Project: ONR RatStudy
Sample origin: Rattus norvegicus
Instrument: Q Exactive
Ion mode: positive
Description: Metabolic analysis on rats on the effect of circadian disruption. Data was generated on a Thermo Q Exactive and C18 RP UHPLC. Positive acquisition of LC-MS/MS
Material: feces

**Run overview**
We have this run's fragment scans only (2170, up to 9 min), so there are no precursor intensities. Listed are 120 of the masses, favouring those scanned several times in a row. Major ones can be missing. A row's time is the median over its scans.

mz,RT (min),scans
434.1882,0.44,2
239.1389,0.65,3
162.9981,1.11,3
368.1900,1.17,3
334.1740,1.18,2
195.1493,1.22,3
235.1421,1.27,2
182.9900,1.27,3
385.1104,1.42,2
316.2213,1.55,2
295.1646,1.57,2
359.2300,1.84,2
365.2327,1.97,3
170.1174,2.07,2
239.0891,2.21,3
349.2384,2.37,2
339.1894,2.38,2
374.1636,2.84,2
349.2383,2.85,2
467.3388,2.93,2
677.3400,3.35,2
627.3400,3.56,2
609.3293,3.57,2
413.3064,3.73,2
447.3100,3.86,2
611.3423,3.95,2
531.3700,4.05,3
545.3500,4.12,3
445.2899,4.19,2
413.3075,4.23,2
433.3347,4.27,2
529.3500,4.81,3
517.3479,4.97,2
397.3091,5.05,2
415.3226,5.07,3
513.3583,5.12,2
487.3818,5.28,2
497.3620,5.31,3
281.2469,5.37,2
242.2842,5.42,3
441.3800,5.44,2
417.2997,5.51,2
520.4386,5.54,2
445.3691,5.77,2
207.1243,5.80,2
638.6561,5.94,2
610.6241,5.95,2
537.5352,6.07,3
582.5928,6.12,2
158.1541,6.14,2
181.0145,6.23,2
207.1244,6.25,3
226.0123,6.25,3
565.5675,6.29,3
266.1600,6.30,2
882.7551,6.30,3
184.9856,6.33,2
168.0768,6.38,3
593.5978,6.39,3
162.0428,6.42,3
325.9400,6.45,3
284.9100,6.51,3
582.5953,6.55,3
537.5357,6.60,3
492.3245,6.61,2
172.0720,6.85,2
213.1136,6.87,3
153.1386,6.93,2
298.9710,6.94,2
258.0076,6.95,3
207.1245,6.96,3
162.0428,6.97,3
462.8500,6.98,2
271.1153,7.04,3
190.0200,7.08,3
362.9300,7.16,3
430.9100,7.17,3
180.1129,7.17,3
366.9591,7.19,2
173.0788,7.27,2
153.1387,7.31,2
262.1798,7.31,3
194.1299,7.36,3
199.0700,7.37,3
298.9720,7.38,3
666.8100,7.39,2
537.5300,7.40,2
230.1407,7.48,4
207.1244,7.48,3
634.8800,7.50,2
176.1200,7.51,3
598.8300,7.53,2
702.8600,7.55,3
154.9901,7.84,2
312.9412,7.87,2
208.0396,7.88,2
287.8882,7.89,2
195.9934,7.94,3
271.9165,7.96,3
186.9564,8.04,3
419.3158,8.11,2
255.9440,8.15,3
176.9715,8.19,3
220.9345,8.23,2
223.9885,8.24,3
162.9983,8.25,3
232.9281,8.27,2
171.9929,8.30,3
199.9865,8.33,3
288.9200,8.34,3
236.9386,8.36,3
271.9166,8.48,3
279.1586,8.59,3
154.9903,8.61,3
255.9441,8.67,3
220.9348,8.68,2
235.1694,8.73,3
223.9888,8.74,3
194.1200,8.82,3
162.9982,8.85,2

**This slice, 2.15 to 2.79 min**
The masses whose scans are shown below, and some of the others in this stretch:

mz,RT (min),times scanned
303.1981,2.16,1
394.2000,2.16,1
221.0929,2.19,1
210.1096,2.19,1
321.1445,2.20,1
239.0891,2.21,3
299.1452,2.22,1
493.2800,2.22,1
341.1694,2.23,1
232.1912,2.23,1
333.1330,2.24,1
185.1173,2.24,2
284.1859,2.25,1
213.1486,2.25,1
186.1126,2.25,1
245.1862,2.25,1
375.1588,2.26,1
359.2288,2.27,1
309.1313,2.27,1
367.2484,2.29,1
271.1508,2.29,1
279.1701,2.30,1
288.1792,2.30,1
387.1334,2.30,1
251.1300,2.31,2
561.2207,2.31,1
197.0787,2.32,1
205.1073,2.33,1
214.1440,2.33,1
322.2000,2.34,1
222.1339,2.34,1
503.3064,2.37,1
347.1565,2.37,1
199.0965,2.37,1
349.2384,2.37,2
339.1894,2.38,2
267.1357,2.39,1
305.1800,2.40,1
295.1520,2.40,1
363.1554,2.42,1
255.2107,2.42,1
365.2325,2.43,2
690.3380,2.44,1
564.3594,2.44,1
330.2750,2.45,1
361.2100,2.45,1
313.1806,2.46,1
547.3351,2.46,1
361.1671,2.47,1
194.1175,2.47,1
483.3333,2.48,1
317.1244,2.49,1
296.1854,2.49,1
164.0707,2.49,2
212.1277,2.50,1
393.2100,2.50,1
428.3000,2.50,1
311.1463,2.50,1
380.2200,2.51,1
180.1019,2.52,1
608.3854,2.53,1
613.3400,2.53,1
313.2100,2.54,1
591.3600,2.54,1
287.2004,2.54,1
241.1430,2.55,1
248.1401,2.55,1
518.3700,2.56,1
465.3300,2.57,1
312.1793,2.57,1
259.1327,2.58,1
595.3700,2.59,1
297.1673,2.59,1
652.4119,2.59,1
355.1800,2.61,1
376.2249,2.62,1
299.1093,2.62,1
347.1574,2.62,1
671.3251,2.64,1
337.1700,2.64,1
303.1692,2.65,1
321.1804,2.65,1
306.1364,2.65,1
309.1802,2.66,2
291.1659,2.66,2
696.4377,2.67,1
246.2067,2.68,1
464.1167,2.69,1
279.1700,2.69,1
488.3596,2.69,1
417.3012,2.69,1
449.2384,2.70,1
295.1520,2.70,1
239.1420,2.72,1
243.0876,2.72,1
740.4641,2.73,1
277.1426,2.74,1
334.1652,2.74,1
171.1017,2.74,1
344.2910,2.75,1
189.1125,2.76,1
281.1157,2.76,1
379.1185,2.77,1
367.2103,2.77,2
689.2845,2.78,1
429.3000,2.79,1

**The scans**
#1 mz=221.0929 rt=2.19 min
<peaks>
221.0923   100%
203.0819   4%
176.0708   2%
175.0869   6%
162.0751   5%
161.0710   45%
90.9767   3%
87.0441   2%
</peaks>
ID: C11H13N2O3+; most likely C11H12N2O3 as [M+H]+. No structure assigned.
Fragment ions: 87.0441 = C4H7O2+ loss of C7H6N2O; 161.0710 = C9H9N2O+ loss of C2H4O2; 175.0869 = C10H11N2O+ loss of CH2O2; 176.0708 = C10H10NO2+ loss of CH3NO; 203.0819 = C11H11N2O2+ loss of H2O; 221.0923 = precursor

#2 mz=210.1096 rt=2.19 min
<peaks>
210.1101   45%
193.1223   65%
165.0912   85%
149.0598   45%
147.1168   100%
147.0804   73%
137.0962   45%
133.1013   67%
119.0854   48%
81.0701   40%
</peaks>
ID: Tentative composition C9H17NNaO3+. Another ion of the same compound would help confirm this.

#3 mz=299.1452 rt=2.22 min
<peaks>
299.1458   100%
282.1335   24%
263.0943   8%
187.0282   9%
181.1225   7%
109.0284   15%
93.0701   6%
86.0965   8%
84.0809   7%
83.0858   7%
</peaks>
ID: Fragments with one fitting formula: 93.0701 C7H9+, 86.0965 C5H12N+, 84.0809 C5H10N+, 83.0858 C6H11+. Possible markers: 86.0965 (leucine or isoleucine immonium), 84.0809 (lysine or pipecolate immonium).

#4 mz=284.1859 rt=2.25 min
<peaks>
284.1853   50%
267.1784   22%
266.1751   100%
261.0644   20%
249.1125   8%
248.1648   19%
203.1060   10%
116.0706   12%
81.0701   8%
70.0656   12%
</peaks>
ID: Composition C15H26NO4+; not identified further.
Fragment ions: 70.0656 = C4H8N+; 81.0701 = C6H9+; 116.0706 = C5H10NO2+ loss of C10H16O2; 203.1060 = C13H15O2+; 248.1648 = C15H22NO2+ loss of 2 H2O; 266.1751 = C15H24NO3+ loss of H2O; 284.1853 = precursor

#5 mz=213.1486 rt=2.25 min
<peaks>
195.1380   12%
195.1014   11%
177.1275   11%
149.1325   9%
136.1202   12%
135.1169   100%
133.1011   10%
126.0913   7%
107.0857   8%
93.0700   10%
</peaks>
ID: Composition C12H21O3+; not identified further.
Fragment ions: 93.0700 = C7H9+ loss of C5H12O3; 107.0857 = C8H11+ loss of C4H10O3; 133.1011 = C10H13+; 135.1169 = C10H15+ loss of C2H6O3; 149.1325 = C11H17+ loss of CH2O2 + H2O; 177.1275 = C12H17O+ loss of 2 H2O; 195.1380 = C12H19O2+ loss of H2O

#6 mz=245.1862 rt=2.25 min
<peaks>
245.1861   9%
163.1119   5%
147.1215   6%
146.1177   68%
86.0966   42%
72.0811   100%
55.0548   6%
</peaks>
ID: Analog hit: Valylproline | CC(C)C(N)C(=O)N1CCCC1C(=O)O | [M+H]+ | delta +30.0470 | +C2H6. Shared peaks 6, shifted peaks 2. Likely C12H24N2O3, observed as [M+H]+. The formula is firmer than the structure.
Fragment ions: 55.0548 = C4H7+ loss of C8H18N2O3; 72.0811 = C4H10N+ loss of C8H15NO3; 86.0966 = C5H12N+ loss of C7H13NO3; 146.1177 = C7H16NO2+ loss of C5H9NO; 245.1861 = precursor

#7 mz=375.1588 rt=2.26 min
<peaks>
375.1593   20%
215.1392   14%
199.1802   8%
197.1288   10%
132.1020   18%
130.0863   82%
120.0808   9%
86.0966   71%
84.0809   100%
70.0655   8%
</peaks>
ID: Tentative formulas, best first: C16H27N2O6S+ 0.16. Fragments with one fitting formula: 120.0808 C8H10N+, 86.0966 C5H12N+, 84.0809 C5H10N+, 70.0655 C4H8N+. Possible markers: 86.0966 (leucine or isoleucine immonium), 84.0809 (lysine or pipecolate immonium).

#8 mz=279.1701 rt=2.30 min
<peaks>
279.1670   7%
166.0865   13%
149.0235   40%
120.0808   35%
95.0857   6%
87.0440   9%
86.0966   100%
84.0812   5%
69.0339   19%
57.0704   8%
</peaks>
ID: Tentative: H-Leu-Phe-OH (C15H22N2O3, [M+H]+), NC(CC(C)C)C(=O)NC(Cc1ccccc1)C(=O)O, or a close isomer.
Fragment ions: 84.0812 = C5H10N+ loss of C10H13NO3; 86.0966 = C5H12N+ loss of C10H11NO3; 95.0857 = C7H11+ loss of C8H12N2O3; 120.0808 = C8H10N+ loss of C7H13NO3; 149.0235 = C8H5O3+ loss of C7H18N2; 166.0865 = C9H12NO2+ loss of C6H11NO

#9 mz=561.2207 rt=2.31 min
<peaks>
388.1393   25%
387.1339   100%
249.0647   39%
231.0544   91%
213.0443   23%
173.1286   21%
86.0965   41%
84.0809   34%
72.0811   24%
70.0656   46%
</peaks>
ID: Fragments with one fitting formula: 86.0965 C5H12N+, 84.0809 C5H10N+, 72.0811 C4H10N+, 70.0656 C4H8N+. Possible markers: 86.0965 (leucine or isoleucine immonium), 84.0809 (lysine or pipecolate immonium), 70.0656 (proline immonium).

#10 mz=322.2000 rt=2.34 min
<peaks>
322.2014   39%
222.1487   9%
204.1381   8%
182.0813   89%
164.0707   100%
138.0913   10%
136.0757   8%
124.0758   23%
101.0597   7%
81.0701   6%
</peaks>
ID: Composition C18H28NO4+; not identified further.
Fragment ions: 81.0701 = C6H9+; 101.0597 = C5H9O2+; 124.0758 = C7H10NO+ loss of C11H18O3; 136.0757 = C8H10NO+ loss of C10H18O3; 138.0913 = C8H12NO+ loss of C10H16O3; 164.0707 = C9H10NO2+ loss of C9H18O2; 182.0813 = C9H12NO3+ loss of C9H16O; 204.1381 = C13H18NO+ loss of C5H10O3; 222.1487 = C13H20NO2+ loss of C5H8O2; 322.2014 = precursor

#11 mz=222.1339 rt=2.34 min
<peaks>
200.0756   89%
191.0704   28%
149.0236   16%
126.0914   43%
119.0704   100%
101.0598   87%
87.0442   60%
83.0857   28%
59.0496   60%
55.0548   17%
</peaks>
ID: Composition C9H20NO5+; not identified further.
Fragment ions: 55.0548 = C4H7+ loss of C5H13NO5; 59.0496 = C3H7O+ loss of C6H13NO4; 83.0857 = C6H11+ loss of C3H9NO5; 87.0442 = C4H7O2+ loss of C5H13NO3; 101.0598 = C5H9O2+ loss of C4H11NO3; 119.0704 = C5H11O3+ loss of C4H9NO2

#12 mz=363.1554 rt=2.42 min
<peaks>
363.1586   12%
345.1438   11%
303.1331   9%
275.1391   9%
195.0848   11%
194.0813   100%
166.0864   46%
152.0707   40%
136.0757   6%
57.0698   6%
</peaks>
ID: C18H23N2O6+; most likely C18H22N2O6 as [M+H]+. No structure assigned.
Fragment ions: 57.0698 = C4H9+; 136.0757 = C8H10NO+; 152.0707 = C8H10NO2+; 166.0864 = C9H12NO2+ loss of C9H11NO4; 194.0813 = C10H12NO3+ loss of C8H11NO3; 275.1391 = C15H19N2O3+ loss of C3H4O3; 303.1331 = C16H19N2O4+ loss of C2H4O2; 345.1438 = C18H21N2O5+ loss of H2O; 363.1586 = precursor

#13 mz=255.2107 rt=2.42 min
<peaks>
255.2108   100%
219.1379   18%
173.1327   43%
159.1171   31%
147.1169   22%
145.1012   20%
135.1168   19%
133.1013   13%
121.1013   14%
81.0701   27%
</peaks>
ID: Composition C19H27+; not identified further. Class: Steroids and steroid derivatives.
Fragment ions: 81.0701 = C6H9+ loss of C13H18; 121.1013 = C9H13+ loss of C10H14; 133.1013 = C10H13+ loss of C9H14; 135.1168 = C10H15+ loss of C9H12; 145.1012 = C11H13+ loss of C8H14; 147.1169 = C11H15+ loss of C8H12; 159.1171 = C12H15+ loss of C7H12; 173.1327 = C13H17+ loss of C6H10; 255.2108 = precursor

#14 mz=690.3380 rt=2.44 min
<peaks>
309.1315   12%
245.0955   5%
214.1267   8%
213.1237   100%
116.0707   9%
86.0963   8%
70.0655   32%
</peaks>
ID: Composition C30H52N5O11S+; not identified further.
Fragment ions: 70.0655 = C4H8N+; 86.0963 = C5H12N+; 116.0707 = C5H10NO2+; 213.1237 = C10H17N2O3+

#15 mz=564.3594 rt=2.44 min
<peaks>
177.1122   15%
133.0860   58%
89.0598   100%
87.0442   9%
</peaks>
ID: C24H50O13, seen as [M+NH4]+. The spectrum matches dodecaethylene glycol, OCCOCCOCCOCCOCCOCCOCCOCCOCCOCCOCCOCCO (MSI level 2). No standard was run, so an isomer is possible.
Fragment ions: 87.0442 = C4H7O2+; 89.0598 = C4H9O2+; 133.0860 = C6H13O3+; 177.1122 = C8H17O4+

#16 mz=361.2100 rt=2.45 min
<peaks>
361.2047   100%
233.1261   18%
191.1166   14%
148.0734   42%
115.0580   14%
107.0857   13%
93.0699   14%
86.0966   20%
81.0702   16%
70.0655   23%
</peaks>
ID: Fragments with one fitting formula: 107.0857 C8H11+, 93.0699 C7H9+, 86.0966 C5H12N+, 81.0702 C6H9+, 70.0655 C4H8N+. Possible markers: 86.0966 (leucine or isoleucine immonium), 70.0655 (proline immonium).

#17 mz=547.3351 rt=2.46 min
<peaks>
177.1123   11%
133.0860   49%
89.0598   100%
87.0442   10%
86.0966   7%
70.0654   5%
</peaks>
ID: Comes out with scan 15, and the two masses fit one molecule, C24H50O13, as [M+NH4]+ there and [M+H]+ here. Likely dodecaethylene glycol, OCCOCCOCCOCCOCCOCCOCCOCCOCCOCCOCCOCCO (C24H50O13, [M+H]+). Class: Organooxygen compounds.
Possible structures for C24H50O13 [M+H]+ (probability): 0.83 dodecaethylene glycol, OCCOCCOCCOCCOCCOCCOCCOCCOCCOCCOCCOCCO; 0.17 something else
Fragment ions: 87.0442 = C4H7O2+; 89.0598 = C4H9O2+; 133.0860 = C6H13O3+; 177.1123 = C8H17O4+

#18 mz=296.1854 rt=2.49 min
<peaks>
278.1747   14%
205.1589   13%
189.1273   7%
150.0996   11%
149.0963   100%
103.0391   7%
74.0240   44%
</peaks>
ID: Composition C16H26NO4+; not identified further.
Fragment ions: 74.0240 = C2H4NO2+; 103.0391 = C4H7O3+ loss of C12H19NO; 149.0963 = C10H13O+ loss of C6H13NO3; 189.1273 = C13H17O+ loss of C3H9NO3; 205.1589 = C14H21O+ loss of C2H5NO3; 278.1747 = C16H24NO3+ loss of H2O

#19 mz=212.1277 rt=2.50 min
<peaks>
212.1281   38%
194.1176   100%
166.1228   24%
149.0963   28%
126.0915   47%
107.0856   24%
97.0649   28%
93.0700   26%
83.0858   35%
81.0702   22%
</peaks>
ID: Composition C11H18NO3+; not identified further.
Fragment ions: 81.0702 = C6H9+ loss of C5H9NO3; 83.0858 = C6H11+ loss of C5H7NO3; 93.0700 = C7H9+ loss of C4H9NO3; 97.0649 = C6H9O+ loss of C5H9NO2; 107.0856 = C8H11+ loss of C3H7NO3; 126.0915 = C7H12NO+ loss of C4H6O2; 149.0963 = C10H13O+ loss of CH5NO2; 166.1228 = C10H16NO+ loss of CH2O2; 194.1176 = C11H16NO2+ loss of H2O; 212.1281 = precursor

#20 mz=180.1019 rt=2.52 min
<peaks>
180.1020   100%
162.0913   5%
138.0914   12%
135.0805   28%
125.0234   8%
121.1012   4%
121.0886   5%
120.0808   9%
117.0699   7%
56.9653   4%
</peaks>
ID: Composition C10H14NO2+; not identified further. Possibly formed in the source.
Fragment ions: 117.0699 = C9H9+ loss of CH5NO2; 120.0808 = C8H10N+ loss of C2H4O2; 121.0886 = C8H11N+•; 121.1012 = C9H13+ loss of CHNO2; 135.0805 = C9H11O+ loss of CH3NO; 138.0914 = C8H12NO+ loss of C2H2O; 162.0913 = C10H12NO+ loss of H2O; 180.1020 = precursor

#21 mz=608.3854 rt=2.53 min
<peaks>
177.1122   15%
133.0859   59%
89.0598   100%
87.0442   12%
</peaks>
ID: C26H54O14, [M+NH4]+: HO-PEG13-OH or an isomer (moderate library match). OCCOCCOCCOCCOCCOCCOCCOCCOCCOCCOCCOCCOCCO.
Fragment ions: 87.0442 = C4H7O2+; 89.0598 = C4H9O2+; 133.0859 = C6H13O3+; 177.1122 = C8H17O4+

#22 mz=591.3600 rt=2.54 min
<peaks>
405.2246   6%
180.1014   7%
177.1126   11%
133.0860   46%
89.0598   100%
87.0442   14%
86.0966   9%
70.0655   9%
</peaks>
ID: Elutes with scan 21, and the two masses fit one molecule, C26H54O14, as [M+NH4]+ there and [M+H]+ here. C26H54O14, seen as [M+H]+; assigned to HO-PEG13-OH, OCCOCCOCCOCCOCCOCCOCCOCCOCCOCCOCCOCCOCCO. Class: Organooxygen compounds.
Possible structures for C26H54O14 [M+H]+ (probability): 0.94 HO-PEG13-OH, OCCOCCOCCOCCOCCOCCOCCOCCOCCOCCOCCOCCOCCO; 0.06 something else
Fragment ions: 87.0442 = C4H7O2+; 89.0598 = C4H9O2+; 133.0860 = C6H13O3+; 177.1126 = C8H17O4+

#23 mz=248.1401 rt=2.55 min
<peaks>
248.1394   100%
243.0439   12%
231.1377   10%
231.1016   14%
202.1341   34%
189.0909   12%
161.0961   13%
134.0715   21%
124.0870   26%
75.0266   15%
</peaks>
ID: C13H18N3O2+; most likely C13H17N3O2 as [M+H]+. No structure assigned. Class: Carboxylic acids and derivatives.
Possible structures for C13H17N3O2 [M+H]+ (probability): 0.23 2-(1H-benzimidazol-2-ylamino)-3-methylpentanoic acid, CCC(C)C(Nc1nc2ccccc2[nH]1)C(=O)O; 0.11 2-(1H-benzimidazol-2-ylamino)-4-methylpentanoic acid, CC(C)CC(Nc1nc2ccccc2[nH]1)C(=O)O; 0.66 something else
Fragment ions: 124.0870 = C6H10N3+ loss of C7H8O2; 134.0715 = C7H8N3+ loss of C6H10O2; 161.0961 = C11H13O+ loss of C2H5N3O; 189.0909 = C12H13O2+ loss of CH5N3; 202.1341 = C12H16N3+ loss of CH2O2; 231.1377 = C13H17N3O+•; 248.1394 = precursor

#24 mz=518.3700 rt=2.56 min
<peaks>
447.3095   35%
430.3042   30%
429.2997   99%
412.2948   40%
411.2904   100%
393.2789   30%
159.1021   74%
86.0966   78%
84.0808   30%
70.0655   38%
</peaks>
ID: Fragments with one fitting formula: 159.1021 C8H15O3+, 86.0966 C5H12N+, 84.0808 C5H10N+, 70.0655 C4H8N+. Possible markers: 86.0966 (leucine or isoleucine immonium), 84.0808 (lysine or pipecolate immonium), 70.0655 (proline immonium).

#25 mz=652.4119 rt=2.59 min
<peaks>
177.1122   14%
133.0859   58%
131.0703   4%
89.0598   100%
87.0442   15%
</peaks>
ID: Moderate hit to HO-PEG14-OH, OCCOCCOCCOCCOCCOCCOCCOCCOCCOCCOCCOCCOCCOCCO; C28H58O15 as [M+NH4]+. The formula is firmer than the structure.
Fragment ions: 87.0442 = C4H7O2+; 89.0598 = C4H9O2+; 131.0703 = C6H11O3+; 133.0859 = C6H13O3+; 177.1122 = C8H17O4+

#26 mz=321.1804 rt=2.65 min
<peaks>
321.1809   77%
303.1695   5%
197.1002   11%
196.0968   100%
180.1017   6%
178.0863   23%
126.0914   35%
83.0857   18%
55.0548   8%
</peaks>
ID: Tentative composition C17H25N2O4+.
Fragment ions: 55.0548 = C4H7+; 83.0857 = C6H11+; 126.0914 = C7H12NO+ loss of C10H13NO3; 178.0863 = C10H12NO2+ loss of C7H13NO2; 180.1017 = C10H14NO2+ loss of C7H11NO2; 196.0968 = C10H14NO3+ loss of C7H11NO; 303.1695 = C17H23N2O3+ loss of H2O; 321.1809 = precursor

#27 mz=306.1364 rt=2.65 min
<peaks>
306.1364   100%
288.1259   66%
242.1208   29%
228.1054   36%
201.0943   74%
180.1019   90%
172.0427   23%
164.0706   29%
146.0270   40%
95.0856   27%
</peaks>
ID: C13H24NO5S+; most likely C13H23NO5S as [M+H]+. No structure assigned.
Fragment ions: 95.0856 = C7H11+; 146.0270 = C5H8NO2S+ loss of C8H16O3; 164.0706 = C9H10NO2+; 172.0427 = C7H10NO2S+ loss of C6H14O3; 180.1019 = C10H14NO2+; 201.0943 = C10H17O2S+ loss of C3H7NO3; 228.1054 = C11H18NO2S+ loss of C2H6O3; 242.1208 = C12H20NO2S+ loss of CH2O2 + H2O; 288.1259 = C13H22NO4S+ loss of H2O; 306.1364 = precursor

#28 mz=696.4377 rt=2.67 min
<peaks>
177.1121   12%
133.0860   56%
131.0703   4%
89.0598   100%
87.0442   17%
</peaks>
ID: Likely HO-PEG15-OH, OCCOCCOCCOCCOCCOCCOCCOCCOCCOCCOCCOCCOCCOCCOCCO (C30H62O16, [M+NH4]+).
Possible structures for C30H62O16 [M+NH4]+ (probability): 0.89 HO-PEG15-OH, OCCOCCOCCOCCOCCOCCOCCOCCOCCOCCOCCOCCOCCOCCOCCO; 0.11 something else
Fragment ions: 87.0442 = C4H7O2+; 89.0598 = C4H9O2+; 131.0703 = C6H11O3+; 133.0860 = C6H13O3+; 177.1121 = C8H17O4+

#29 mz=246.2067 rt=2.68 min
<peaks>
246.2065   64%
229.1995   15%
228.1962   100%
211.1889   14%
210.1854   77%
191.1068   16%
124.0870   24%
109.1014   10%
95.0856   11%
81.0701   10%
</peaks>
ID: C13H28NO3+; most likely C13H27NO3 as [M+H]+. No structure assigned.
Fragment ions: 81.0701 = C6H9+; 95.0856 = C7H11+; 109.1014 = C8H13+; 210.1854 = C13H24NO+ loss of 2 H2O; 228.1962 = C13H26NO2+ loss of H2O; 246.2065 = precursor

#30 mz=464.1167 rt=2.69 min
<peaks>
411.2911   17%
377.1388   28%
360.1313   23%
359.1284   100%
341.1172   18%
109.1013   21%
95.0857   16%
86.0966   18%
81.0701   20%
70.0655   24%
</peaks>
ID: Fragments with one fitting formula: 109.1013 C8H13+, 95.0857 C7H11+, 86.0966 C5H12N+, 81.0701 C6H9+, 70.0655 C4H8N+. Possible markers: 86.0966 (leucine or isoleucine immonium), 70.0655 (proline immonium).

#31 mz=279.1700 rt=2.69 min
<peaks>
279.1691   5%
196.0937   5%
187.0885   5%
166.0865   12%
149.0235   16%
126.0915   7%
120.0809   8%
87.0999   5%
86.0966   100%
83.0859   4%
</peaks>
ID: C15H23N2O3+; most likely C15H22N2O3 as [M+H]+. No structure assigned.
Possible structures for C15H22N2O3 [M+H]+ (probability): 0.17 H-Ile-Phe, CCC(C)C(N)C(=O)NC(Cc1ccccc1)C(=O)O; 0.06 H-Leu-Phe-OH, CC(C)CC(N)C(=O)NC(Cc1ccccc1)C(=O)O; 0.77 something else
Fragment ions: 83.0859 = C6H11+ loss of C9H12N2O3; 86.0966 = C5H12N+ loss of C10H11NO3; 120.0809 = C8H10N+ loss of C7H13NO3; 126.0915 = C7H12NO+ loss of C8H11NO2; 149.0235 = C8H5O3+ loss of C7H18N2; 166.0865 = C9H12NO2+ loss of C6H11NO; 279.1691 = precursor

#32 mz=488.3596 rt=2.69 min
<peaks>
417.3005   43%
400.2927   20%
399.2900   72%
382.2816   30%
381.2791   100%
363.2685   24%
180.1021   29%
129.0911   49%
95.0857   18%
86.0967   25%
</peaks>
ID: Tentative composition C26H50NO7+.
Fragment ions: 95.0857 = C7H11+; 129.0911 = C7H13O2+; 180.1021 = C10H14NO2+; 399.2900 = C26H39O3+; 417.3005 = C26H41O4+

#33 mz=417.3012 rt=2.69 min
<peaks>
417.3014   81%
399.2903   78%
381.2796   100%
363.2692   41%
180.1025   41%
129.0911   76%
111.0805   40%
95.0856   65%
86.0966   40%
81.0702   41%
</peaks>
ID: Precursor loses H2O to 399.2903, 2 H2O to 381.2796, 3 H2O to 363.2692. Fragments with one fitting formula: 95.0856 C7H11+, 86.0966 C5H12N+, 81.0702 C6H9+. Possible markers: 86.0966 (leucine or isoleucine immonium).

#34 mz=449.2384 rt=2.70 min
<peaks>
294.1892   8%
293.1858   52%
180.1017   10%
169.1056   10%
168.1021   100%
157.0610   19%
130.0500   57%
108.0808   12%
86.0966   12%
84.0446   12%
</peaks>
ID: Tentative composition C22H33N4O6+. This spectrum alone may not be enough to confirm it.
Fragment ions: 84.0446 = C4H6NO+; 86.0966 = C5H12N+; 108.0808 = C7H10N+; 130.0500 = C5H8NO3+; 157.0610 = C6H9N2O3+; 168.1021 = C9H14NO2+; 180.1017 = C10H14NO2+; 293.1858 = C16H25N2O3+ loss of C6H8N2O3

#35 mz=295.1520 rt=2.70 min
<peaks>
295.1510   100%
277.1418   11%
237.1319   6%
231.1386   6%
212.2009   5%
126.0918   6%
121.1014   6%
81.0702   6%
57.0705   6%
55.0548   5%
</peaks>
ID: Precursor loses H2O to 277.1418. Fragments with one fitting formula: 126.0918 C7H12NO+, 121.1014 C9H13+, 81.0702 C6H9+, 57.0705 C4H9+, 55.0548 C4H7+.

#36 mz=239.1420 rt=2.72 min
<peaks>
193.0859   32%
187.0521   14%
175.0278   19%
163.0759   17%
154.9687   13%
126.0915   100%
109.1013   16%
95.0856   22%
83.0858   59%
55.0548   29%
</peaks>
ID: Fragments with one fitting formula: 109.1013 C8H13+, 95.0856 C7H11+, 83.0858 C6H11+, 55.0548 C4H7+.

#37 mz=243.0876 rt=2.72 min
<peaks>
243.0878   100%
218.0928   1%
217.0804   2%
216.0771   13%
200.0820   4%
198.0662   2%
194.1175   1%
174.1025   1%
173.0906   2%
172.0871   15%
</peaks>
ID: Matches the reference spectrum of lumichrome. Formula C12H10N4O2, ion [M+H]+, structure Cc1cc2nc3[nH]c(=O)[nH]c(=O)c3nc2cc1C.
Fragment ions: 172.0871 = C10H10N3+ loss of C2HNO2; 198.0662 = C11H8N3O+ loss of CH3NO; 200.0820 = C11H10N3O+ loss of HNCO; 216.0771 = C11H10N3O2+ loss of HCN; 243.0878 = precursor

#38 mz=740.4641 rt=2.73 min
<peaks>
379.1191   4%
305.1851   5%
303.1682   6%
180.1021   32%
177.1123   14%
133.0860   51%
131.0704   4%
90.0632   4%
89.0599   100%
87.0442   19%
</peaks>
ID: Composition C32H70NO17+; not identified further.
Fragment ions: 87.0442 = C4H7O2+; 89.0599 = C4H9O2+; 131.0704 = C6H11O3+; 133.0860 = C6H13O3+; 177.1123 = C8H17O4+; 180.1021 = C10H14NO2+

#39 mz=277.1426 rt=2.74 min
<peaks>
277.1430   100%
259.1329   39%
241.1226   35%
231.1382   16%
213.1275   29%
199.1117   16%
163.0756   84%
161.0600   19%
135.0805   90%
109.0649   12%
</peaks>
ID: Composition C16H21O4+; not identified further.
Fragment ions: 109.0649 = C7H9O+ loss of C9H12O3; 135.0805 = C9H11O+ loss of C7H10O3; 161.0600 = C10H9O2+ loss of C6H12O2; 163.0756 = C10H11O2+ loss of C6H10O2; 199.1117 = C14H15O+ loss of C2H6O3; 213.1275 = C15H17O+ loss of CH2O2 + H2O; 231.1382 = C15H19O2+ loss of CH2O2; 241.1226 = C16H17O2+ loss of 2 H2O; 259.1329 = C16H19O3+ loss of H2O; 277.1430 = precursor

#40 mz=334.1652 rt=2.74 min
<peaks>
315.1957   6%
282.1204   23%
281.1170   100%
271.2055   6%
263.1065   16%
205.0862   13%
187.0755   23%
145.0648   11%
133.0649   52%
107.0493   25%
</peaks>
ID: C18H24NO5+; most likely C18H20O5 as [M+NH4]+. No structure assigned.
Fragment ions: 107.0493 = C7H7O+; 133.0649 = C9H9O+; 145.0648 = C10H9O+ loss of C8H15NO4; 187.0755 = C12H11O2+ loss of C6H13NO3; 205.0862 = C12H13O3+ loss of C6H11NO2; 263.1065 = C18H15O2+; 281.1170 = C18H17O3+ loss of 2 H2O + NH3

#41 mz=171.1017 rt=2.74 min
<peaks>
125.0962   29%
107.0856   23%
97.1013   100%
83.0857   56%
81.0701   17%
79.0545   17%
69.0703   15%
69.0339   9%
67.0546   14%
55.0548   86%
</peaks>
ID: Composition C9H15O3+; not identified further. Class: Lactones.
Fragment ions: 55.0548 = C4H7+ loss of C5H8O3; 67.0546 = C5H7+ loss of C4H8O3; 69.0339 = C4H5O+ loss of C5H10O2; 69.0703 = C5H9+ loss of C4H6O3; 79.0545 = C6H7+ loss of C3H8O3; 81.0701 = C6H9+ loss of C3H6O3; 83.0857 = C6H11+ loss of C3H4O3; 97.1013 = C7H13+ loss of C2H2O3; 107.0856 = C8H11+ loss of CH2O2 + H2O; 125.0962 = C8H13O+ loss of CH2O2

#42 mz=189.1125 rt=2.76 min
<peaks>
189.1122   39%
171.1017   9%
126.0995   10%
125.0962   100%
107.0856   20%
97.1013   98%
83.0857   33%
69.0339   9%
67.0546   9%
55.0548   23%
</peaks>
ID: [M+H]+, C9H16O4, O=C(O)CCCCCCCC(=O)O, Azelaic acid [level 2] Shorthand FA 9:1;O2. Isomers are not excluded.
Fragment ions: 55.0548 = C4H7+ loss of C5H10O4; 67.0546 = C5H7+ loss of C4H10O4; 69.0339 = C4H5O+ loss of C5H12O3; 83.0857 = C6H11+ loss of C3H6O4; 97.1013 = C7H13+ loss of C2H4O4; 107.0856 = C8H11+; 125.0962 = C8H13O+ loss of CH2O2 + H2O; 171.1017 = C9H15O3+ loss of H2O; 189.1122 = precursor

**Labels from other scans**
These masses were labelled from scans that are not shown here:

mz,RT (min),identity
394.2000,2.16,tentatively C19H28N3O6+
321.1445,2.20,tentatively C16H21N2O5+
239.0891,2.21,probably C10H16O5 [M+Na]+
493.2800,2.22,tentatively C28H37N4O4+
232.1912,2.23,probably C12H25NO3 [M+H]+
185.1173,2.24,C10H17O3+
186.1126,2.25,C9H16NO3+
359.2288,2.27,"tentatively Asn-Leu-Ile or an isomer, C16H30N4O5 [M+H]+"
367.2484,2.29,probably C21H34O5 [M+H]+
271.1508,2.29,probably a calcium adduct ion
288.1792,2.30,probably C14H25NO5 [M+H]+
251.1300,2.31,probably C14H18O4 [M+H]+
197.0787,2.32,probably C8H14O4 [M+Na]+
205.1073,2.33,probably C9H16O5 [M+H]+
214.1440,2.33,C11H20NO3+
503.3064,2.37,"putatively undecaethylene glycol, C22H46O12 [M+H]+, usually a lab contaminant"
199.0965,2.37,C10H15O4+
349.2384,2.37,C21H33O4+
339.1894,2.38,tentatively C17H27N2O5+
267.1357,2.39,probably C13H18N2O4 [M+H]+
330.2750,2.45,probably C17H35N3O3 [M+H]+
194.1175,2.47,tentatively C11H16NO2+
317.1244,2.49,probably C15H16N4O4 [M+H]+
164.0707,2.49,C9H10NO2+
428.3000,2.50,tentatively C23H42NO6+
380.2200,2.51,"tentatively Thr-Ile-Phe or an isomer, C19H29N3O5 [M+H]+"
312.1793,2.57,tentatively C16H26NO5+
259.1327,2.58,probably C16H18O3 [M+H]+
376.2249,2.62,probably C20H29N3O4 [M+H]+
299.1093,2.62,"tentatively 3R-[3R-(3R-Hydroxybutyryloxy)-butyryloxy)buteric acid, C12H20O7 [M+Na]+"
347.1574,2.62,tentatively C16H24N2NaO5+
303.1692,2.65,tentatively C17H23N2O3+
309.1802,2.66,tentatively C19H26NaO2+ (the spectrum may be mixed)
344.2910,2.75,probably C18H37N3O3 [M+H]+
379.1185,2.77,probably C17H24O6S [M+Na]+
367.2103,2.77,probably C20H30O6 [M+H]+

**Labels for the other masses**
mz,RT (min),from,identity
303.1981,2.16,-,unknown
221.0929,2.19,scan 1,probably C11H12N2O3 [M+H]+
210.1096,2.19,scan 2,tentatively C9H17NNaO3+
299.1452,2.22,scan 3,unknown
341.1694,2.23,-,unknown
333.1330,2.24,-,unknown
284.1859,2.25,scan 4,C15H26NO4+
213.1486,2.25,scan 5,C12H21O3+
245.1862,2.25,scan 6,probably C12H24N2O3 [M+H]+
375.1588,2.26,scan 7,unknown
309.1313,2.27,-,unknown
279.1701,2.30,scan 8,"tentatively H-Leu-Phe-OH or an isomer, C15H22N2O3 [M+H]+"
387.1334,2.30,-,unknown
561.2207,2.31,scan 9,unknown
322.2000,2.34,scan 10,C18H28NO4+
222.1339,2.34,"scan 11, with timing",probably [M+NH4]+ of the molecule that gives 205.1073 (C9H16O5)
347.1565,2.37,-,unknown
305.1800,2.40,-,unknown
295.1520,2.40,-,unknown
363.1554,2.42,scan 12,probably C18H22N2O6 [M+H]+
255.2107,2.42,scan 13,C19H27+
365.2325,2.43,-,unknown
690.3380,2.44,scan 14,C30H52N5O11S+
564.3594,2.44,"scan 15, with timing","probably [M+NH4]+ of the molecule that gives 547.3351 (likely dodecaethylene glycol), usually a lab contaminant"
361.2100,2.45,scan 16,unknown
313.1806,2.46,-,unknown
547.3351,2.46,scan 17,"likely dodecaethylene glycol, C24H50O13 [M+H]+, usually a lab contaminant"
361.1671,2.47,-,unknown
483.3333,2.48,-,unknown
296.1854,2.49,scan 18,C16H26NO4+
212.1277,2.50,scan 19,C11H18NO3+
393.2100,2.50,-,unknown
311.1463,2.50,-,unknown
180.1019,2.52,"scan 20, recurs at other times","C10H14NO2+ (perhaps background, or a peak's tail)"
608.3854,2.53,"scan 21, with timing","probably [M+NH4]+ of the molecule that gives 591.3600 (HO-PEG13-OH), usually a lab contaminant"
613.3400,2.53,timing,"probably [M+Na]+ of the molecule that gives 591.3600 (HO-PEG13-OH), usually a lab contaminant"
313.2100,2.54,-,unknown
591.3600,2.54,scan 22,"HO-PEG13-OH, C26H54O14 [M+H]+, usually a lab contaminant"
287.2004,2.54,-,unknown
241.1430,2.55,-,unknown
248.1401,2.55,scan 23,probably C13H17N3O2 [M+H]+
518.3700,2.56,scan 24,unknown
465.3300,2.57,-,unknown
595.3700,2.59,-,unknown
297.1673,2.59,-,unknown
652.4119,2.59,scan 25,"tentatively HO-PEG14-OH or an isomer, C28H58O15 [M+NH4]+, usually a lab contaminant"
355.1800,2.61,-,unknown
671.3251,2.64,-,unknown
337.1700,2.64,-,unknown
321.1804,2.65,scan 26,tentatively C17H25N2O4+
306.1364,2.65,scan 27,probably C13H23NO5S [M+H]+
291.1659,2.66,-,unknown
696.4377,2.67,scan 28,"likely HO-PEG15-OH, C30H62O16 [M+NH4]+, usually a lab contaminant"
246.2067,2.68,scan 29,probably C13H27NO3 [M+H]+
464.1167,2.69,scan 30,unknown
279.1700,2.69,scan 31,probably C15H22N2O3 [M+H]+
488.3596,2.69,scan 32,tentatively C26H50NO7+
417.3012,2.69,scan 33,unknown
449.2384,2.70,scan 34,tentatively C22H33N4O6+
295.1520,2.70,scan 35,unknown
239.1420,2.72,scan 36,unknown
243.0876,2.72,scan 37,"putatively lumichrome, C12H10N4O2 [M+H]+"
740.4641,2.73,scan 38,C32H70NO17+
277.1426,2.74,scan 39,C16H21O4+
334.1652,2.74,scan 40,probably C18H20O5 [M+NH4]+
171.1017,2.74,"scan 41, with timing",probably [M+H-H2O]+ of the molecule that gives 189.1125 (putatively Azelaic acid)
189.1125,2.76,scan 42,"putatively Azelaic acid, C9H16O4 [M+H]+"
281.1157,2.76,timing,probably [M+H-2H2O]+ of the molecule that gives 334.1652 (C18H20O5)
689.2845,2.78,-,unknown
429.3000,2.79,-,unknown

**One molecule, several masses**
- At 2.33 min, 2 masses probably come from one molecule, C9H16O5: 205.1073 [M+H]+ and 222.1339 [M+NH4]+.
- At 2.46 min, 2 masses probably come from one molecule, likely dodecaethylene glycol (C24H50O13), usually a lab contaminant: 547.3351 [M+H]+ and 564.3594 [M+NH4]+.
- At 2.54 min, 3 masses probably come from one molecule, HO-PEG13-OH (C26H54O14), usually a lab contaminant: 591.3600 [M+H]+, 613.3400 [M+Na]+ and 608.3854 [M+NH4]+.
- At 2.74 min, 2 masses probably come from one molecule, C18H20O5: 334.1652 [M+NH4]+ and 281.1157 [M+H-2H2O]+.
- At 2.76 min, 2 masses probably come from one molecule, putatively Azelaic acid (C9H16O4): 189.1125 [M+H]+ and 171.1017 [M+H-H2O]+.